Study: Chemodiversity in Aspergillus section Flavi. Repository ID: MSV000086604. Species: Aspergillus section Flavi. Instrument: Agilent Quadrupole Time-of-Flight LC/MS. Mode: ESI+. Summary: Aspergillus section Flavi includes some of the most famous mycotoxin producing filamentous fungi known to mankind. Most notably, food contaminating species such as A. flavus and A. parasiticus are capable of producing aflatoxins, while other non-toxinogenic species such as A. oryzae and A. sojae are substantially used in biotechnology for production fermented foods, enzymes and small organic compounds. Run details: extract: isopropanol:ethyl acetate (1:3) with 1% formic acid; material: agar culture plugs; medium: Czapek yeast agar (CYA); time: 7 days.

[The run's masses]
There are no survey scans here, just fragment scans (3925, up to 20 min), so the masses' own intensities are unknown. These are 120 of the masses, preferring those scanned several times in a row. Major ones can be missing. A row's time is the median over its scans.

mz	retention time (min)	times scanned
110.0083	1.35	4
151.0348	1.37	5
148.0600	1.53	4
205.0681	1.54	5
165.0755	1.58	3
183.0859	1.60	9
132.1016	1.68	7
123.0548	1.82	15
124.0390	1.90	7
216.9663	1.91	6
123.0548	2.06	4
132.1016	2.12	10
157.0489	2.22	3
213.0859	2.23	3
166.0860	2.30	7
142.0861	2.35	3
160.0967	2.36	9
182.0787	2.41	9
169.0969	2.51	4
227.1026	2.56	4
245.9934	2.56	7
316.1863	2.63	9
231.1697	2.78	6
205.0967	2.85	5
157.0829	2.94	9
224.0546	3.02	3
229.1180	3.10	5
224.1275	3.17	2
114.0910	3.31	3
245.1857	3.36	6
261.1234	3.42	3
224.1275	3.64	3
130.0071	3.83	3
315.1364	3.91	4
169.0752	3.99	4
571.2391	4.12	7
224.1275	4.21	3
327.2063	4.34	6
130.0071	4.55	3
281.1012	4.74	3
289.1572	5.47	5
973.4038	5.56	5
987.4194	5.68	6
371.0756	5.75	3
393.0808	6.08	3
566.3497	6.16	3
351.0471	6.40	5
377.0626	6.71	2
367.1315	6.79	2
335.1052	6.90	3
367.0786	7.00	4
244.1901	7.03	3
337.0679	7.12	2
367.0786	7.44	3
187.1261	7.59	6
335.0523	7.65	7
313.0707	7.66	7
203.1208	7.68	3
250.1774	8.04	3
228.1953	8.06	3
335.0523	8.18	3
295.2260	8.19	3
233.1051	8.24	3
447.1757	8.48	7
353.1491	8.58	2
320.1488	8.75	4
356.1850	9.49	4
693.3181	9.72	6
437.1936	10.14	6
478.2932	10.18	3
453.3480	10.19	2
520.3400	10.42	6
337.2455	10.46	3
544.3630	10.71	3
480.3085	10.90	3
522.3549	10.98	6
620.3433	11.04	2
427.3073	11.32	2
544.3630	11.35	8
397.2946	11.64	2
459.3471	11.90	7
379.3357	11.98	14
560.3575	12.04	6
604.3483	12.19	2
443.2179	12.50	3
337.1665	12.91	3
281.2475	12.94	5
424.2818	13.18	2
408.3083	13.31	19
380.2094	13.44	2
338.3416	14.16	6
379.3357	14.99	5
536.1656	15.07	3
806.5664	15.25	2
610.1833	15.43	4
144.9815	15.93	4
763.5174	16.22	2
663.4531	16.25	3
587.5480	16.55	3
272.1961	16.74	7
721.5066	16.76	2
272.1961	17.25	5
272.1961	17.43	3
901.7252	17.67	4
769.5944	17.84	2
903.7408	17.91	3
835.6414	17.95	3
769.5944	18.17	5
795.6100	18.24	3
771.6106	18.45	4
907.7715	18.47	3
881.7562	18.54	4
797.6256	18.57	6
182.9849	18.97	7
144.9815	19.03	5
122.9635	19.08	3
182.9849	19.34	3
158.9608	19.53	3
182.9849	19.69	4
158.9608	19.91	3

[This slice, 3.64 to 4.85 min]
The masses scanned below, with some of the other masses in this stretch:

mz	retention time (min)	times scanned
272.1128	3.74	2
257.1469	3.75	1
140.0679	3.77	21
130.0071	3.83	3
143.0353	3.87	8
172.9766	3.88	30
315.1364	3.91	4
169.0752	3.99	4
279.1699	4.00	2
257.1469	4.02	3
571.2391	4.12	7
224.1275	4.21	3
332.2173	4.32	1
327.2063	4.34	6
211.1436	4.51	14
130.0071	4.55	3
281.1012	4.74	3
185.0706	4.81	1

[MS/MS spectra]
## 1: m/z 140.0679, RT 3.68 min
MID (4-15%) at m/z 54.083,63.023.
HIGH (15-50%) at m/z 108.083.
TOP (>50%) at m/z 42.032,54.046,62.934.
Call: Ion formula probably C5H11NNaO2+. A better scan would help confirm this. Some main peaks are unassigned, so the spectrum may be mixed.

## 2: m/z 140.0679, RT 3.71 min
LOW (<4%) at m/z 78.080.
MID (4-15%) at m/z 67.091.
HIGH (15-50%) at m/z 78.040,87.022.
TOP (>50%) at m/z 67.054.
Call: C5H11NNaO2+; most likely C5H11NO2 as [M+Na]+. No structure assigned. A better scan would help confirm this.
Possible structures for C5H11NO2 [M+Na]+ (probability): 29% Amyl nitrite, CC(C)CCON=O | 5% Isovaline, CCC(C)(N)C(=O)O | 3% Norvaline, CCCC(N)C(=O)O | 63% none of these
Assigned peaks: 67.054 = C5H7+

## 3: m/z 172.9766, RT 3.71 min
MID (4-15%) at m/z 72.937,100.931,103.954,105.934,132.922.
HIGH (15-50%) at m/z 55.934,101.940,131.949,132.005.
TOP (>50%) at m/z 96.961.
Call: Reads as inorganic or metal-containing ion.

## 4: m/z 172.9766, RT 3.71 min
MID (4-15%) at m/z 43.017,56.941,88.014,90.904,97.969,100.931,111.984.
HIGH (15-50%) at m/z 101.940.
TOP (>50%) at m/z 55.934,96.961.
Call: Reads as inorganic or metal-containing ion.

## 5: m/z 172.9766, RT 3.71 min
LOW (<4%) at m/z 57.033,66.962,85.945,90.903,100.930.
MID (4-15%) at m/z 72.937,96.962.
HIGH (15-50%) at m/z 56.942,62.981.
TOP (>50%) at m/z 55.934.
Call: Reads as inorganic or metal-containing ion.

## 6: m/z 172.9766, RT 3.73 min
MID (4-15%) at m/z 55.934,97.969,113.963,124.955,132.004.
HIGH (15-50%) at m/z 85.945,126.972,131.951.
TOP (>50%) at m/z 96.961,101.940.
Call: Reads as inorganic or metal-containing ion.

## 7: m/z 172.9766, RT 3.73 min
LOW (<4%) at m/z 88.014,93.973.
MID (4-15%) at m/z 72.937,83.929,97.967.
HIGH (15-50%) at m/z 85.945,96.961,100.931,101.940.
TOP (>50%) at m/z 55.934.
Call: Reads as inorganic or metal-containing ion.

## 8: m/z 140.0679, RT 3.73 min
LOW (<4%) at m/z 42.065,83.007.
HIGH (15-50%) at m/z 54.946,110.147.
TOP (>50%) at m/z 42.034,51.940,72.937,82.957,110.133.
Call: Ion formula probably C5H11NNaO2+. A better scan would help confirm this. Some main peaks are unassigned, so the spectrum may be mixed.

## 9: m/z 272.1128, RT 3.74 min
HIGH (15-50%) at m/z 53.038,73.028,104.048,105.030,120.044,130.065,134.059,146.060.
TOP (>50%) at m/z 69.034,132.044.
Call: C12H18NO6+; most likely C12H17NO6 as [M+H]+. No structure assigned. A better scan would help confirm this.
Possible structures for C12H17NO6 [M+H]+ (probability): 32% O=C(O)c1ccccc1NCC(O)C(O)C(O)CO | 68% none of these
Assigned peaks: 53.038 = C4H5+ | 69.034 = C4H5O+ | 73.028 = C3H5O2+ | 120.044 = C7H6NO+ | 130.065 = C9H8N+ | 132.044 = C8H6NO+ | 134.059 = C8H8NO+ | 146.060 = C9H8NO+

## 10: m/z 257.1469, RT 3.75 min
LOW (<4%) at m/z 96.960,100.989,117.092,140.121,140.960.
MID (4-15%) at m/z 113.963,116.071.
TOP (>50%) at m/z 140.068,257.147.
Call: Ion formula probably C10H22N2NaO4+. Likely class: Carboxylic acids and derivatives.
Assigned peaks: 140.068 = C5H11NNaO2+ | 257.147 = C10H22N2NaO4+ precursor

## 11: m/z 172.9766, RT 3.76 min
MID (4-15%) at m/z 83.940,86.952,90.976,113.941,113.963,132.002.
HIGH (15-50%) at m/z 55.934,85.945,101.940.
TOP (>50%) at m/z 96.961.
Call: Reads as inorganic or metal-containing ion.

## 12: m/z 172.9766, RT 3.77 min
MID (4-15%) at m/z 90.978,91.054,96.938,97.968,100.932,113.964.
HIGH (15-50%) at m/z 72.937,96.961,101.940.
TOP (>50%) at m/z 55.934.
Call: Reads as inorganic or metal-containing ion.

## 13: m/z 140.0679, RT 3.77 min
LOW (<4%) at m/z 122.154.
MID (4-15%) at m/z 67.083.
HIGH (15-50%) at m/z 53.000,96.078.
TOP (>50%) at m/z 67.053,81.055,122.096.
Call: Ion formula probably C5H11NNaO2+. A better scan would help confirm this.

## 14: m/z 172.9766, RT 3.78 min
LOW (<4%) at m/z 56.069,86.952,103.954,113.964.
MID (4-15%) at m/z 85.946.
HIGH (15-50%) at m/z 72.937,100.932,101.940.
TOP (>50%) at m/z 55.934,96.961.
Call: Reads as inorganic or metal-containing ion.

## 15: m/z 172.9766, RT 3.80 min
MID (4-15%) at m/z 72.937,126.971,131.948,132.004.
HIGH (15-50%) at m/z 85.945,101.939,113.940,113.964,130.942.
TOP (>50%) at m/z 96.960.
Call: Reads as inorganic or metal-containing ion.

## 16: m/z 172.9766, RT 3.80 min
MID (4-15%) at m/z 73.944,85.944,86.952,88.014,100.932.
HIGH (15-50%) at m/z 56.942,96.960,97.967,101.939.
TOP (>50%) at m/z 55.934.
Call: Reads as inorganic or metal-containing ion.

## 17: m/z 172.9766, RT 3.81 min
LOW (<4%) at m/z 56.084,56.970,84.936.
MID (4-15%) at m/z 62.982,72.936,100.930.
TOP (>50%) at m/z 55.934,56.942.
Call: Reads as inorganic or metal-containing ion.

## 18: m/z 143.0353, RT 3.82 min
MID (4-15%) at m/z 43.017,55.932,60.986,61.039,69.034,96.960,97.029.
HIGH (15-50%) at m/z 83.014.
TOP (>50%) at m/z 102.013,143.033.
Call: Neutral losses: C2H4O2 to 83.014. By mass alone: 69.034 C4H5O+, 43.017 C2H3O+. No formula scored well. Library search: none.

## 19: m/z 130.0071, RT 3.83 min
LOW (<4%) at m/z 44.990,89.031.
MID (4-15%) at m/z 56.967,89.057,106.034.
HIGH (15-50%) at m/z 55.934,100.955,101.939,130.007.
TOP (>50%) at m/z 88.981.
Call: Reads as inorganic or metal-containing ion.

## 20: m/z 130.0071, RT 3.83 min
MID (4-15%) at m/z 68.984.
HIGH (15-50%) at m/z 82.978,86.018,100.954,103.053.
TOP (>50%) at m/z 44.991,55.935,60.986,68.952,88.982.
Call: Reads as inorganic or metal-containing ion.

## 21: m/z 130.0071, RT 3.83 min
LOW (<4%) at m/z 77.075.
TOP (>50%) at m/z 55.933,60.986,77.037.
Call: Reads as inorganic or metal-containing ion.

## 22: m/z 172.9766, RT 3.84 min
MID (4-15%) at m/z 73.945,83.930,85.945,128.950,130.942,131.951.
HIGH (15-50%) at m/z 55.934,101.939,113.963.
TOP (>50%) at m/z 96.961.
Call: Reads as inorganic or metal-containing ion.

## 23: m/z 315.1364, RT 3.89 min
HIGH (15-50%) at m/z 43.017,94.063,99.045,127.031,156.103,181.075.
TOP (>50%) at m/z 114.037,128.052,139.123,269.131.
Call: Likely Penicillin DF, CCCCCC(=O)NC1C(=O)N2C1SC(C)(C)C2C(=O)O or a close isomer (C14H22N2O4S, [M+H]+).
Assigned peaks: 114.037 = C5H8NS+ | 127.031 = C5H7N2S+ | 128.052 = C6H10NS+ | 139.123 = C8H15N2+ | 181.075 = C12H9N2+ | 269.131 = C13H21N2O2S+ loss of CH2O2

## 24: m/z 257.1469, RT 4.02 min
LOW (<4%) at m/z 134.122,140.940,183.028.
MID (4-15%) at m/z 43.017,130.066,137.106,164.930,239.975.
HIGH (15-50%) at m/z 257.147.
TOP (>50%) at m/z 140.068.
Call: Ion formula probably C10H22N2NaO4+. A better scan would help confirm this.
Assigned peaks: 43.017 = C2H3O+ | 130.066 = C9H8N+ | 137.106 = C8H13N2+ | 140.068 = C5H11NNaO2+ | 257.147 = C10H22N2NaO4+ precursor

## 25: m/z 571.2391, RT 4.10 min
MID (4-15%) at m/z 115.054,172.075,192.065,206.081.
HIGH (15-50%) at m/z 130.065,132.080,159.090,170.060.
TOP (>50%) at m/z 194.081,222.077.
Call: C28H35N4O9+; most likely C28H34N4O9 as [M+H]+. No structure assigned.
Possible structures for C28H34N4O9 [M+H]+ (probability): 50% TMC-2A, COc1c(O)cc2c(c1O)CN(C(=O)C(N)Cc1c[nH]c3ccccc13)C(C(=O)NC(CC(CO)CO)C(=O)O)C2 | 4% COc1cc2c(c(O)c1O)CC(C(=O)NC(CC(CO)CO)C(=O)O)N(C(=O)C(N)Cc1c[nH]c3ccccc13)C2 (in silico) | 46% none of these
Assigned peaks: 115.054 = C9H7+ | 130.065 = C9H8N+ | 132.080 = C9H10N+ | 170.060 = C11H8NO+ | 172.075 = C11H10NO+ | 192.065 = C10H10NO3+ | 194.081 = C10H12NO3+ | 206.081 = C11H12NO3+

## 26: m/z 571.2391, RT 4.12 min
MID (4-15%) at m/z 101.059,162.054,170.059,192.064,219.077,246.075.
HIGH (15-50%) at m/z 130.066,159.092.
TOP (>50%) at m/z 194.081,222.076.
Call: C28H35N4O9+; most likely C28H34N4O9 as [M+H]+. No structure assigned. Likely class: Carboxylic acids and derivatives.
Possible structures for C28H34N4O9 [M+H]+ (probability): 50% TMC-2A, COc1c(O)cc2c(c1O)CN(C(=O)C(N)Cc1c[nH]c3ccccc13)C(C(=O)NC(CC(CO)CO)C(=O)O)C2 | 4% COc1cc2c(c(O)c1O)CC(C(=O)NC(CC(CO)CO)C(=O)O)N(C(=O)C(N)Cc1c[nH]c3ccccc13)C2 (in silico) | 46% none of these
Assigned peaks: 101.059 = C5H9O2+ | 130.066 = C9H8N+ | 159.092 = C10H11N2+ | 170.059 = C11H8NO+ | 194.081 = C10H12NO3+ | 222.076 = C11H12NO4+ | 246.075 = C13H12NO4+

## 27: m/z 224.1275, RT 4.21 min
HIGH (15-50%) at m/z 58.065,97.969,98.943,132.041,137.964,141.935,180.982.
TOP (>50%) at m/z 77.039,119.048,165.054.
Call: Ion formula C12H18NO3+; adduct and structure open.
Assigned peaks: 58.065 = C3H8N+ | 77.039 = C6H5+ | 119.048 = C8H7O+ | 165.054 = C9H9O3+ loss of C3H9N

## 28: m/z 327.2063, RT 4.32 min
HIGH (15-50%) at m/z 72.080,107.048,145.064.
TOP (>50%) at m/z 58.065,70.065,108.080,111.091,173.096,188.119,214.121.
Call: Tentatively CN1CC(Cc2ccc(O)cc2)N(C)CC1Cc1ccc(O)cc1 (C20H26N2O2, [M+H]+). A better scan would help confirm this.
Possible structures for C20H26N2O2 [M+H]+ (probability): 57% CN1CC(Cc2ccc(O)cc2)N(C)CC1Cc1ccc(O)cc1 | 43% none of these
Assigned peaks: 58.065 = C3H8N+ | 70.065 = C4H8N+ | 72.080 = C4H10N+ | 107.048 = C7H7O+ | 108.080 = C7H10N+ | 111.091 = C6H11N2+ | 145.064 = C10H9O+ | 173.096 = C12H13O+ | 188.119 = C13H16O+• | 214.121 = C14H16NO+

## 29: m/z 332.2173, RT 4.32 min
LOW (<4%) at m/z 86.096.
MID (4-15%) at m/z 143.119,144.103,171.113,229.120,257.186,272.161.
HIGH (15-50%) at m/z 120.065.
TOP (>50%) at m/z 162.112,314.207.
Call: C15H30N3O5+; most likely C15H29N3O5 as [M+H]+. No structure assigned.
Assigned peaks: 120.065 = C4H10NO3+ | 162.112 = C7H16NO3+ | 171.113 = C8H15N2O2+ | 257.186 = C13H25N2O3+ loss of C2H5NO2 | 314.207 = C15H28N3O4+ loss of H2O

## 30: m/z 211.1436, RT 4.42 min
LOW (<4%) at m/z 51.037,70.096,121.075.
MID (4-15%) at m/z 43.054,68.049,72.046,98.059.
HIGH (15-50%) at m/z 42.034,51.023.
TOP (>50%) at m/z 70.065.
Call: C11H19N2O2+; most likely C11H18N2O2 as [M+H]+. No structure assigned. Likely class: Carboxylic acids and derivatives.
Possible structures for C11H18N2O2 [M+H]+ (probability): 49% Cyclo(proline-leucine), CC(C)CC1NC(=O)C2CCCN2C1=O | 51% none of these
Assigned peaks: 42.034 = C2H4N+ | 43.054 = C3H7+ | 51.023 = C4H3+ | 68.049 = C4H6N+ | 70.065 = C4H8N+ | 98.059 = C5H8NO+

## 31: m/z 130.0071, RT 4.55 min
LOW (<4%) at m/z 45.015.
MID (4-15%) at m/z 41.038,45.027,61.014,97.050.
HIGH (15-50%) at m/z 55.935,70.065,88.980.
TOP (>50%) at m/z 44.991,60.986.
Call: Reads as inorganic or metal-containing ion.

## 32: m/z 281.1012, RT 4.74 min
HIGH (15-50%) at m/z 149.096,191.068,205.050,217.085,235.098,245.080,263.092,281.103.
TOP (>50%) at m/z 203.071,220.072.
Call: Ion formula C14H17O6+; adduct and structure open.
Possible structures for C14H16O6 [M+H]+ (probability): 13% Balticol D, COc1cc(O)c2c(c1)C(O)C(O)(CC(C)=O)CC2=O | 13% 3-(2,3-dihydroxypropyl)-6,8-dimethoxyisocoumarin, COc1cc(OC)c2c(=O)oc(CC(O)CO)cc2c1 | 5% 4-hydroxydihydronorjavanicin, COc1cc(O)c2c(c1O)C(O)C(CC(C)=O)CC2=O | 69% none of these
Assigned peaks: 149.096 = C10H13O+ | 205.050 = C11H9O4+ loss of C3H8O2 | 217.085 = C13H13O3+ loss of CH2O2 + H2O | 220.072 = C12H12O4+• | 245.080 = C14H13O4+ loss of 2 H2O | 281.103 = C14H17O6+ precursor

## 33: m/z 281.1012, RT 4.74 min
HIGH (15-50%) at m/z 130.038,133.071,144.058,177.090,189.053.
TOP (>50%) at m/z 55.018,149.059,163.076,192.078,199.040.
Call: Ion formula probably C14H17O6+.
Assigned peaks: 55.018 = C3H3O+ | 149.059 = C9H9O2+ | 163.076 = C10H11O2+ | 177.090 = C11H13O2+ | 189.053 = C11H9O3+ loss of C3H8O3 | 192.078 = C11H12O3+•

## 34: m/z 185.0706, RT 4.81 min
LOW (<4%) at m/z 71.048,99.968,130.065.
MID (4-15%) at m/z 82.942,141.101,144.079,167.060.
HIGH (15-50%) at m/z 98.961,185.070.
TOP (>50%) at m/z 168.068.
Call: C11H9N2O+; most likely C11H8N2O as [M+H]+. No structure assigned.
Possible structures for C11H8N2O [M+H]+ (probability): 5% OC1C=Cc2ncnc3cccc1c23 (in silico) | 3% Oc1cc2cccnc2c2[nH]ccc12 (in silico) | 3% OC1C=Cc2cccc3ncnc1c23 (in silico) | 89% none of these
Assigned peaks: 167.060 = C11H7N2+ loss of H2O | 168.068 = C11H8N2+• | 185.070 = C11H9N2O+ precursor

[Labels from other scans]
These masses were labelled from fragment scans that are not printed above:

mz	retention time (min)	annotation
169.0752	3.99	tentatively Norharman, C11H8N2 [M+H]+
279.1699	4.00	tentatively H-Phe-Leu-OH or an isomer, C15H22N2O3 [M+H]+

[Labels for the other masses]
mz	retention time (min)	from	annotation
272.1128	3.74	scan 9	probably C12H17NO6 [M+H]+
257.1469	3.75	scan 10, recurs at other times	tentatively C10H22N2NaO4+ (perhaps background, or a peak's tail)
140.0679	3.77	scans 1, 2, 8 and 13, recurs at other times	probably C5H11NO2 [M+Na]+ (perhaps background, or a peak's tail)
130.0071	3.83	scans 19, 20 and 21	probably an inorganic or metal-containing ion
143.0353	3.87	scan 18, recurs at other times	unassigned (perhaps background, or a peak's tail)
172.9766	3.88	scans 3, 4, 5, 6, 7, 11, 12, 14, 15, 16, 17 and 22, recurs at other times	probably an inorganic or metal-containing ion (perhaps background, or a peak's tail)
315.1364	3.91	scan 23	likely Penicillin DF or an isomer, C14H22N2O4S [M+H]+
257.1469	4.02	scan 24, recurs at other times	tentatively C10H22N2NaO4+ (perhaps background, or a peak's tail)
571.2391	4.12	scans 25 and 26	probably C28H34N4O9 [M+H]+
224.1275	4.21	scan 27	C12H18NO3+
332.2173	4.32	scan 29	probably C15H29N3O5 [M+H]+
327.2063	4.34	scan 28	tentatively CN1CC(Cc2ccc(O)cc2)N(C)CC1Cc1ccc(O)cc1, C20H26N2O2 [M+H]+
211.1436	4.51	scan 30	probably C11H18N2O2 [M+H]+
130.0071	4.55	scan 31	probably an inorganic or metal-containing ion
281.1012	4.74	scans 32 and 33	C14H17O6+
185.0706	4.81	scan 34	probably C11H8N2O [M+H]+